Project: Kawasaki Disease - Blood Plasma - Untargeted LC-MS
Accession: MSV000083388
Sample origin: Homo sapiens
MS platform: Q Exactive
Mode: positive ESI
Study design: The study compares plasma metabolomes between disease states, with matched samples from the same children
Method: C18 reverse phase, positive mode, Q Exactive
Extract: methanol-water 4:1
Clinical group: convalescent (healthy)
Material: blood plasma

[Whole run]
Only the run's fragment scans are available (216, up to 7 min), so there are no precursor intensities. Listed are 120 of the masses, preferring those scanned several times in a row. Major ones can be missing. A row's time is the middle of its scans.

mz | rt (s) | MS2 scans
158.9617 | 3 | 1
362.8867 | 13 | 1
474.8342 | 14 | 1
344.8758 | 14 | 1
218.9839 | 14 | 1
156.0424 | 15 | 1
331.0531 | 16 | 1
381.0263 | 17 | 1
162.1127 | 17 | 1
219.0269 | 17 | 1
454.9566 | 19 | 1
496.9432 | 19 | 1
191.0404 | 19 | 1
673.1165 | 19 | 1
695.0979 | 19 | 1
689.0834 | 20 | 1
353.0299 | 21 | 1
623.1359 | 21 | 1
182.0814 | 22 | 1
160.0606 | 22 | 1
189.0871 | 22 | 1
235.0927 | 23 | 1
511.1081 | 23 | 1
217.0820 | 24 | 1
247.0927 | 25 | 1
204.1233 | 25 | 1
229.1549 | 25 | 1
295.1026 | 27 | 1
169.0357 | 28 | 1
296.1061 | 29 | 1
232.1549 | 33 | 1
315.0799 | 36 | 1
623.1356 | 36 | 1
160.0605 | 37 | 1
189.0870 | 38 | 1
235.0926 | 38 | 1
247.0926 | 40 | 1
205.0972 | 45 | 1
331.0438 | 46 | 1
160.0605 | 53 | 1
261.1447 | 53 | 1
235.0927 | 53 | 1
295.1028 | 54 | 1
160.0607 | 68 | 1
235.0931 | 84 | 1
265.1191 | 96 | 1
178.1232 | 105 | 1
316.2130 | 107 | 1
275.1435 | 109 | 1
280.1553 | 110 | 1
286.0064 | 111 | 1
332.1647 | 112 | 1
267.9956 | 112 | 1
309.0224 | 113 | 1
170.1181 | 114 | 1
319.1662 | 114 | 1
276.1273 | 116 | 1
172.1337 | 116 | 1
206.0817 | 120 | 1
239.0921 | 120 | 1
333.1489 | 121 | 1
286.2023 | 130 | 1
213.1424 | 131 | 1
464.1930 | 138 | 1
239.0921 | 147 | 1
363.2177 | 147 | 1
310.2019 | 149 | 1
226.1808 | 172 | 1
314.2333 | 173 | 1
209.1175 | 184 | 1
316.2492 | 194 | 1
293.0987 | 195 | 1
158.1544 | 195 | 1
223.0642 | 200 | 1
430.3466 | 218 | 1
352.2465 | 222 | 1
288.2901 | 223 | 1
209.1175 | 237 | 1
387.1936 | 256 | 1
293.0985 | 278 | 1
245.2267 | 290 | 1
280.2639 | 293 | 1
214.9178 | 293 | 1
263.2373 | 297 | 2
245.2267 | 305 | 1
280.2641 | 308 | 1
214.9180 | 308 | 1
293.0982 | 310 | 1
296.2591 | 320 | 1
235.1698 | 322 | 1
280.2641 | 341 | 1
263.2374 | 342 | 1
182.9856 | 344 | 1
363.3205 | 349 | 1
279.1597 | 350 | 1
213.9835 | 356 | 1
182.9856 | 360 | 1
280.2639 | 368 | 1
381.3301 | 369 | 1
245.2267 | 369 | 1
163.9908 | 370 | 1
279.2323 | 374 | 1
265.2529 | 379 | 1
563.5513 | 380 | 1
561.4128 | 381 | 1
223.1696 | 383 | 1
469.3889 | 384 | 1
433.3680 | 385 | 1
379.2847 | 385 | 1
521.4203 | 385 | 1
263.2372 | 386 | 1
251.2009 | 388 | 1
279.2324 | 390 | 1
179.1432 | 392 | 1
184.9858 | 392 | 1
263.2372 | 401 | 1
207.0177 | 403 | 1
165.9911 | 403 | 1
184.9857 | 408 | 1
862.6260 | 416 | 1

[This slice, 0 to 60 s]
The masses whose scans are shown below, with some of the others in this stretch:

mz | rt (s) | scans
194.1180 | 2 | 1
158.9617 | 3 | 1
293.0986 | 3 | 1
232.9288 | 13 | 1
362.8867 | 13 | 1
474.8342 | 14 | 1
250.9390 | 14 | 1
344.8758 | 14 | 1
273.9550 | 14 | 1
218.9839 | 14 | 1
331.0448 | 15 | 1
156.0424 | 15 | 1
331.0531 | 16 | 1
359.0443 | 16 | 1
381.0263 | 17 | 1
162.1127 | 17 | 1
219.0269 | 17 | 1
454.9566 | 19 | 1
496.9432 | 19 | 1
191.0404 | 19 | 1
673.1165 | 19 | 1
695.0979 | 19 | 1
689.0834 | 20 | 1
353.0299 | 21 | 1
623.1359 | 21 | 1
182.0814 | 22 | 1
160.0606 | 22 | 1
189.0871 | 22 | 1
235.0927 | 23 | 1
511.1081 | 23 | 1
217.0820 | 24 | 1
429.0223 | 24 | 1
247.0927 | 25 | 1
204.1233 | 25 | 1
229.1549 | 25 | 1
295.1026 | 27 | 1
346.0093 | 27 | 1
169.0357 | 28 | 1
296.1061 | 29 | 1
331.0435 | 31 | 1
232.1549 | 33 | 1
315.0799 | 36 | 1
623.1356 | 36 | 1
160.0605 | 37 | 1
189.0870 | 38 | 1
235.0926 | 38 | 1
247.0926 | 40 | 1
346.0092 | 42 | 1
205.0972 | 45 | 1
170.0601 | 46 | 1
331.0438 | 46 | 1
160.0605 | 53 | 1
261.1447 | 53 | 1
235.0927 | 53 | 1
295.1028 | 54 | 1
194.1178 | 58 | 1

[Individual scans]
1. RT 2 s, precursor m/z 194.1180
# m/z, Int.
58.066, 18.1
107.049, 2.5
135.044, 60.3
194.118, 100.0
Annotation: Tentatively (4-carboxyphenyl)methyl-trimethylazanium, C[N+](C)(C)Cc1ccc(C(=O)O)cc1 (C11H16NO2, [M]+).
Candidates for C11H16NO2 [M]+, with the chance of each: (4-carboxyphenyl)methyl-trimethylazanium, C[N+](C)(C)Cc1ccc(C(=O)O)cc1 (58%); (3-carboxyphenyl)methyl-trimethylazanium, C[N+](C)(C)Cc1cccc(C(=O)O)c1 (6%); something else (36%)
Peak formulas, by exact mass: 58.066: C3H8N+; 107.049: C7H7O+ loss of C4H9NO; 135.044: C8H7O2+ loss of C3H9N; 194.118: C11H16NO2+ (precursor)

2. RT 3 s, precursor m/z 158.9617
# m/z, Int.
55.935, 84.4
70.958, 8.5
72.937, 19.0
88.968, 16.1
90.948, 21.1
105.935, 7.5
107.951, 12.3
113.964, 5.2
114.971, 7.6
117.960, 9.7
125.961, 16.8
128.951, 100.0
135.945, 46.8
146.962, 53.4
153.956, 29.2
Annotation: Likely salt cluster ion.

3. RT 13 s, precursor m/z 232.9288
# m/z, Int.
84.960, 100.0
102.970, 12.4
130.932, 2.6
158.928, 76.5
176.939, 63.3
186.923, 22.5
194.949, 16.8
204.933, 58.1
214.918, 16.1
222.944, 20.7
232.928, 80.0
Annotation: Likely inorganic or metal-containing ion.

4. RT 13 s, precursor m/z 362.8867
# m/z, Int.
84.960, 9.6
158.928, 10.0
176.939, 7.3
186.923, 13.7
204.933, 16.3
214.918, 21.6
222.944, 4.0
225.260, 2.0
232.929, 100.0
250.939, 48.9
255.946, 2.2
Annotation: Likely inorganic or metal-containing ion.

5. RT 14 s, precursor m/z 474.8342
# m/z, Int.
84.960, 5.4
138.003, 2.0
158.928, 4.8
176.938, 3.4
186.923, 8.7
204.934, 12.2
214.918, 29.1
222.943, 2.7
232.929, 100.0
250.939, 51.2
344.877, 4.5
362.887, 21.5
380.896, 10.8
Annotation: Likely inorganic or metal-containing ion.

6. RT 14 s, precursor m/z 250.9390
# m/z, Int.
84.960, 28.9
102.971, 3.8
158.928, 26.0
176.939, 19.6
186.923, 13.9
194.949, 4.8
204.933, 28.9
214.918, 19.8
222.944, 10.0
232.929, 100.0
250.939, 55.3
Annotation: Likely inorganic or metal-containing ion.

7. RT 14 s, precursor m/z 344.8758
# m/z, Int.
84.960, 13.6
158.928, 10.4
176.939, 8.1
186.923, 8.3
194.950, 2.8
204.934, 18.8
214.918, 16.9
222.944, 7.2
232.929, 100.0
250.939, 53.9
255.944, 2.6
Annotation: Likely inorganic or metal-containing ion.

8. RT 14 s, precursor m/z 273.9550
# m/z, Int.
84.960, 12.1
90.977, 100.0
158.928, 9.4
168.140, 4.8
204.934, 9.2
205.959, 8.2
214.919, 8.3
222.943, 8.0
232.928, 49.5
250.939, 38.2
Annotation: Likely inorganic or metal-containing ion.

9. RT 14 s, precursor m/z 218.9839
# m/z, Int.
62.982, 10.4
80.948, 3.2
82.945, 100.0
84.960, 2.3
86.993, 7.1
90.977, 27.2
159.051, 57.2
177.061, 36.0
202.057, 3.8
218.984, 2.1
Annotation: Likely inorganic or metal-containing ion. A better scan would help confirm this.

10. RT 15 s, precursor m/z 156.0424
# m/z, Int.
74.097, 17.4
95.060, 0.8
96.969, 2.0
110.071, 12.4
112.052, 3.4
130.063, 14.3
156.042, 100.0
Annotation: Precursor loses CO2 to 112.052, C3H9N to 96.969. No confident formula. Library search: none.

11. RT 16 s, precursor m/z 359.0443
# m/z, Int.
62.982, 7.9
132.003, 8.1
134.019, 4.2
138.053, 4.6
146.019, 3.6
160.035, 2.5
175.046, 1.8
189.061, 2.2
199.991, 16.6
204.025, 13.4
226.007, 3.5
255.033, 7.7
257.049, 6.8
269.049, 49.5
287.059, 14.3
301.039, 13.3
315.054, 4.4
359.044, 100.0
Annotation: Ranked ion formulas (unconfirmed): C15H11N4O5S+, score 0.11. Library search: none.

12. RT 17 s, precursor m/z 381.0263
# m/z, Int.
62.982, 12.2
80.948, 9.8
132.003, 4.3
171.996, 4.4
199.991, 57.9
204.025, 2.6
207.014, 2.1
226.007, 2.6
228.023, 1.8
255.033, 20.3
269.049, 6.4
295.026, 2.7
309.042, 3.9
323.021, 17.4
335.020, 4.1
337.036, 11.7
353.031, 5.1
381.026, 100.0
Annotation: Ion formula probably C14H10ClF4N2O4+.
Candidates for C14H9ClF4N2O4 [M+H]+, with the chance of each: flufenpyr, Cc1c(C(F)(F)F)cnn(-c2cc(OCC(=O)O)c(Cl)cc2F)c1=O (23%); something else (77%)
Peak formulas, by exact mass: 255.033: C11H9ClFN2O2+; 269.049: C12H9F2NO4+•; 295.026: C11H8ClF4N2O+ loss of C3H2O3; 309.042: C12H10ClF4N2O+ loss of C2O3; 323.021: C12H8ClF4N2O2+ loss of C2H2O2; 335.020: C13H8ClF4N2O2+ loss of CH2O2; 337.036: C13H10ClF4N2O2+ loss of CO2; 353.031: C13H10ClF4N2O3+ loss of CO; 381.026: C14H10ClF4N2O4+ (precursor)

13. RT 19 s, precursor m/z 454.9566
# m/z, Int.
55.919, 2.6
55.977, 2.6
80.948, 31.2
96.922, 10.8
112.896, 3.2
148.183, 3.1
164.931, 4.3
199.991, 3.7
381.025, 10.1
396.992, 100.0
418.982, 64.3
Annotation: Likely inorganic or metal-containing ion.

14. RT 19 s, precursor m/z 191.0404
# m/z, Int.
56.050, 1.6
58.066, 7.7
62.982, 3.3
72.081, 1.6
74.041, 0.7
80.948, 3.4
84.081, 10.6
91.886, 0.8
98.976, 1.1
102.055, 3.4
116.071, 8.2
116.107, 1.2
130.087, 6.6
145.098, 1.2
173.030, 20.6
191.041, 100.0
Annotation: Precursor loses H2O to 173.030. No confident formula. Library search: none.

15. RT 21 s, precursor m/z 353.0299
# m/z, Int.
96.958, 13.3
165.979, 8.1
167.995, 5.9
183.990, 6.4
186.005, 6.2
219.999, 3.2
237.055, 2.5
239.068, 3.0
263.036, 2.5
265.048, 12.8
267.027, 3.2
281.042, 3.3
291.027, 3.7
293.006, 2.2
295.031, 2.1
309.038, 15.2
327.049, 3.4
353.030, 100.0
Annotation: Reads as calcium adduct ion (CaC13H12N3O5Na+).

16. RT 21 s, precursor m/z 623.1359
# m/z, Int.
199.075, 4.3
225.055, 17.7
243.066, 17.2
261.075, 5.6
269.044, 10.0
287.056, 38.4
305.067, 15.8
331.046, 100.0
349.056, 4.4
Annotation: Ranked ion formulas (unconfirmed): C38H23O9+, score 0.53. Top candidate: [M+H]+ of C38H22O9. Assuming C38H23O9+: assigned ions: 331.046 C16H11O8+, 287.056 C15H11O6+, 269.044 C15H9O5+, 243.066 C14H11O4+, 225.055 C14H9O3+. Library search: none.

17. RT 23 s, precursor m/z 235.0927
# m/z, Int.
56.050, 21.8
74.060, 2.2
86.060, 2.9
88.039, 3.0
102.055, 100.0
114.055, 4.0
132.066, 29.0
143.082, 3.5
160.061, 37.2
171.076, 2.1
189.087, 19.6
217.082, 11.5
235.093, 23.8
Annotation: [M+H]+ of C8H14N2O6, probably Ethylenediaminetriacetic acid, O=C(O)CNCCN(CC(=O)O)CC(=O)O. Likely class: Carboxylic acids and derivatives.
Candidates for C8H14N2O6 [M+H]+, with the chance of each: Ethylenediaminetriacetic acid, O=C(O)CNCCN(CC(=O)O)CC(=O)O (71%); something else (29%)
Peak formulas, by exact mass: 56.050: C3H6N+; 102.055: C4H8NO2+ from *CCNCC(=O)O; 132.066: C5H10NO3+; 160.061: C6H10NO4+ from *CCN(CC(=O)O)CC(=O)O; 189.087: C7H13N2O4+ loss of CH2O2; 217.082: C8H13N2O5+ loss of H2O; 235.093: C8H15N2O6+ (precursor)

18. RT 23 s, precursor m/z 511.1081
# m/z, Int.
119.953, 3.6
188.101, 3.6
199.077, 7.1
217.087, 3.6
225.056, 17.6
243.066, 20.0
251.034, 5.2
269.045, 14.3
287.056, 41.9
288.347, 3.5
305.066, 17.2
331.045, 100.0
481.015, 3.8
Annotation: Precursor loses C6H12O6 to 331.045. Ranked ion formulas (unconfirmed): C22H23O14+, score 0.87. Top candidate: [M+H]+ of C22H22O14. Assuming C22H23O14+: assigned ions: 331.045 C16H11O8+, 305.066 C15H13O7+, 287.056 C15H11O6+, 269.045 C15H9O5+, 243.066 C14H11O4+, 225.056 C14H9O3+, 199.077 C13H11O2+. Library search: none.

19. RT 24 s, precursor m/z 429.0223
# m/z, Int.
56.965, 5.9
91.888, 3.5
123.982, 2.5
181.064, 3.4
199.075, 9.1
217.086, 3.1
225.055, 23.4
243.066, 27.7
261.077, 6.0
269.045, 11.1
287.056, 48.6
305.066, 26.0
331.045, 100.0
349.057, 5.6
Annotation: Precursor loses H3PO4 to 331.045. Ranked ion formulas (unconfirmed): C18H14KO10+, score 0.44. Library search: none.

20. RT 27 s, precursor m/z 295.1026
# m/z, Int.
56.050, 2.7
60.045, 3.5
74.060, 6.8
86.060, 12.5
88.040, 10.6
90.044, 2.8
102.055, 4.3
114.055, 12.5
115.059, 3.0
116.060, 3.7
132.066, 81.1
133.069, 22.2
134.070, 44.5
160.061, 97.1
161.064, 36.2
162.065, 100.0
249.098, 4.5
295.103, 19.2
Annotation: Low-mass fragments fit 132.066 C5H10NO3+, 114.055 C5H8NO2+, 88.040 C3H6NO2+, 86.060 C4H8NO+, 74.060 C3H8NO+. No confident formula. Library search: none.

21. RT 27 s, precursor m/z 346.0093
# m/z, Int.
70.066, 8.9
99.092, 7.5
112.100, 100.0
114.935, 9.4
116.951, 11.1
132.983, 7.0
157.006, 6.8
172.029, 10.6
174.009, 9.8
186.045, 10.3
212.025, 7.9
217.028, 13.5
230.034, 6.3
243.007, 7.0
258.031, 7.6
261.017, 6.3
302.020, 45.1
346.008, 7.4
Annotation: Precursor loses CO2 to 302.020. Low-mass fragments fit 99.092 C5H11N2+, 70.066 C4H8N+. No confident formula. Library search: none.

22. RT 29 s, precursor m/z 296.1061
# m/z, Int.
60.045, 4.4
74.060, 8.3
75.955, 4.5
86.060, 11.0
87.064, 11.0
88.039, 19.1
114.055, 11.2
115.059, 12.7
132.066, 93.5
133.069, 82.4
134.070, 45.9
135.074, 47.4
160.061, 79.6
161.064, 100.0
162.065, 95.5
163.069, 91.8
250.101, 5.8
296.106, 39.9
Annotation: Low-mass fragments fit 132.066 C5H10NO3+, 114.055 C5H8NO2+, 88.039 C3H6NO2+, 86.060 C4H8NO+, 74.060 C3H8NO+. No confident formula. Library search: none.

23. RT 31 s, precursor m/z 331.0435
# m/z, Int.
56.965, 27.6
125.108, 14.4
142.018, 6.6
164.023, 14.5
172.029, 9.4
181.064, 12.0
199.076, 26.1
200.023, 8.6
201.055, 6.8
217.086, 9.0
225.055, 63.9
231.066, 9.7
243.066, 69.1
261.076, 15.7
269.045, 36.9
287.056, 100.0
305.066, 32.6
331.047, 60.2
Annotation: Low-mass fragments fit 125.108 C7H13N2+. Ranked ion formulas (unconfirmed): C10H12N4O7P+, score 0.08. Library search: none.

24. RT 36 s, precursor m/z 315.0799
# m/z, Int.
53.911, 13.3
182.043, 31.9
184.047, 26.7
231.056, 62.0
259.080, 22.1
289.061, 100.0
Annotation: The ion is C10H16N2NaO8+. A better scan would help confirm this. Much of the strong signal is not assigned to this ion.

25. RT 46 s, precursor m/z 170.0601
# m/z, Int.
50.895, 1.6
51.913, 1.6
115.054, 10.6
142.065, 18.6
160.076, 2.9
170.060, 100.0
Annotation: The ion is C11H8NO+.
Candidates for C11H9NO2 [M+H-H2O]+, with the chance of each: Indoleacrylic acid, O=C(O)C=Cc1c[nH]c2ccccc12 (29%); something else (71%)
Peak formulas, by exact mass: 115.054: C9H7+ loss of C2HNO; 142.065: C10H8N+ loss of CO; 170.060: C11H8NO+ (precursor)

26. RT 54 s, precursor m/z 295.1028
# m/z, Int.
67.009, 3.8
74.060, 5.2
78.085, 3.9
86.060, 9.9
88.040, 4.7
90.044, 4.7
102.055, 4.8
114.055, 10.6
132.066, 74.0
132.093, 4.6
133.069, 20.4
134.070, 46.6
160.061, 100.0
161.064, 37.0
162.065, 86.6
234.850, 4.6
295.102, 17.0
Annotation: Low-mass fragments fit 132.066 C5H10NO3+, 114.055 C5H8NO2+, 86.060 C4H8NO+, 74.060 C3H8NO+. No confident formula. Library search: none.

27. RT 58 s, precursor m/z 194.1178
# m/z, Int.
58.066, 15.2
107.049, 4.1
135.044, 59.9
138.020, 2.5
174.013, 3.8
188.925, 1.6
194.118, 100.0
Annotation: Tentatively (4-carboxyphenyl)methyl-trimethylazanium, C[N+](C)(C)Cc1ccc(C(=O)O)cc1 (C11H16NO2, [M]+).
Candidates for C11H16NO2 [M]+, with the chance of each: (4-carboxyphenyl)methyl-trimethylazanium, C[N+](C)(C)Cc1ccc(C(=O)O)cc1 (57%); (3-carboxyphenyl)methyl-trimethylazanium, C[N+](C)(C)Cc1cccc(C(=O)O)c1 (6%); something else (37%)
Peak formulas, by exact mass: 58.066: C3H8N+; 107.049: C7H7O+ loss of C4H9NO; 135.044: C8H7O2+ loss of C3H9N; 194.118: C11H16NO2+ (precursor)

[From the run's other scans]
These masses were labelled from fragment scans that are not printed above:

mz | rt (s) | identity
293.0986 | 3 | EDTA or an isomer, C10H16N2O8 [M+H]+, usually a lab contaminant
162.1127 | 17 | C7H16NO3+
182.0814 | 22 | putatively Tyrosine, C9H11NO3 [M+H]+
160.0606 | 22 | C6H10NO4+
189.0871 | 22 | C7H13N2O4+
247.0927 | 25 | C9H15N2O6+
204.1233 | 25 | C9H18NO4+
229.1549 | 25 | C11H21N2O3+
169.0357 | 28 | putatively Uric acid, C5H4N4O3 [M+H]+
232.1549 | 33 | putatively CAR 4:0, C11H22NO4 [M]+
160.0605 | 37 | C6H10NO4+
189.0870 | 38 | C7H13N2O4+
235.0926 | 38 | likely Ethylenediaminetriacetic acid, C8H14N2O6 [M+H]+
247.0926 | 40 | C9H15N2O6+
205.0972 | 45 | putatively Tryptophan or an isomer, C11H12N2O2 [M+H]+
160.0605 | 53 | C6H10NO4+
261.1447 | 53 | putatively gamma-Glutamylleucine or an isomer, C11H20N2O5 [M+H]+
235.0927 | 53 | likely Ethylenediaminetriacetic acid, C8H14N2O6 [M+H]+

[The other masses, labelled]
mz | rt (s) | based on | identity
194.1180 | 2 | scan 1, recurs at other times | tentatively (4-carboxyphenyl)methyl-trimethylazanium, C11H16NO2 [M]+, usually a lab contaminant (perhaps background, or a peak's tail)
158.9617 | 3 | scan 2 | probably a salt cluster ion
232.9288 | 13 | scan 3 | probably an inorganic or metal-containing ion
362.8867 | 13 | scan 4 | probably an inorganic or metal-containing ion
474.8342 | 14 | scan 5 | probably an inorganic or metal-containing ion
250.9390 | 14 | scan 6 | probably an inorganic or metal-containing ion
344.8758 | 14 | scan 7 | probably an inorganic or metal-containing ion
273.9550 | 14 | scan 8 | probably an inorganic or metal-containing ion
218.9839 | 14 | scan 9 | probably an inorganic or metal-containing ion
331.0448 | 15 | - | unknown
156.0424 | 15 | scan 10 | unknown
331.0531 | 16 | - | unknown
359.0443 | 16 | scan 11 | unknown
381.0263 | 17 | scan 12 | tentatively C14H10ClF4N2O4+
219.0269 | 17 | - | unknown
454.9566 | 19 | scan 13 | probably an inorganic or metal-containing ion
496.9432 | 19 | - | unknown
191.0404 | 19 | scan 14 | unknown
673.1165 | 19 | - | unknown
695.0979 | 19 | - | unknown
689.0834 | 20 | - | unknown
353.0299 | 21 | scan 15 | probably a calcium adduct ion
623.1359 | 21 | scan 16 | unknown
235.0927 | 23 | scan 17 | likely Ethylenediaminetriacetic acid, C8H14N2O6 [M+H]+
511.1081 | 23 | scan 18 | unknown
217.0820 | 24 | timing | probably [M+H-H2O]+ of the molecule that gives 235.0927 (likely Ethylenediaminetriacetic acid)
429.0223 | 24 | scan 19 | unknown
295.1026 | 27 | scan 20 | unknown
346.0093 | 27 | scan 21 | unknown
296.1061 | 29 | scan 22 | unknown
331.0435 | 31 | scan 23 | unknown
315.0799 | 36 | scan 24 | probably C10H16N2NaO8+ (the spectrum may be mixed)
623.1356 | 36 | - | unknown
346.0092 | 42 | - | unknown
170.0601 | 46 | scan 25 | C11H8NO+
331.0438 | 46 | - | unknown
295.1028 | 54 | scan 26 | unknown
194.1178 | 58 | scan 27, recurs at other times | tentatively (4-carboxyphenyl)methyl-trimethylazanium, C11H16NO2 [M]+, usually a lab contaminant (perhaps background, or a peak's tail)

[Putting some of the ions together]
- At 23 s, 2 masses probably come from one molecule, likely Ethylenediaminetriacetic acid (C8H14N2O6): 235.0927 [M+H]+ and 217.0820 [M+H-H2O]+.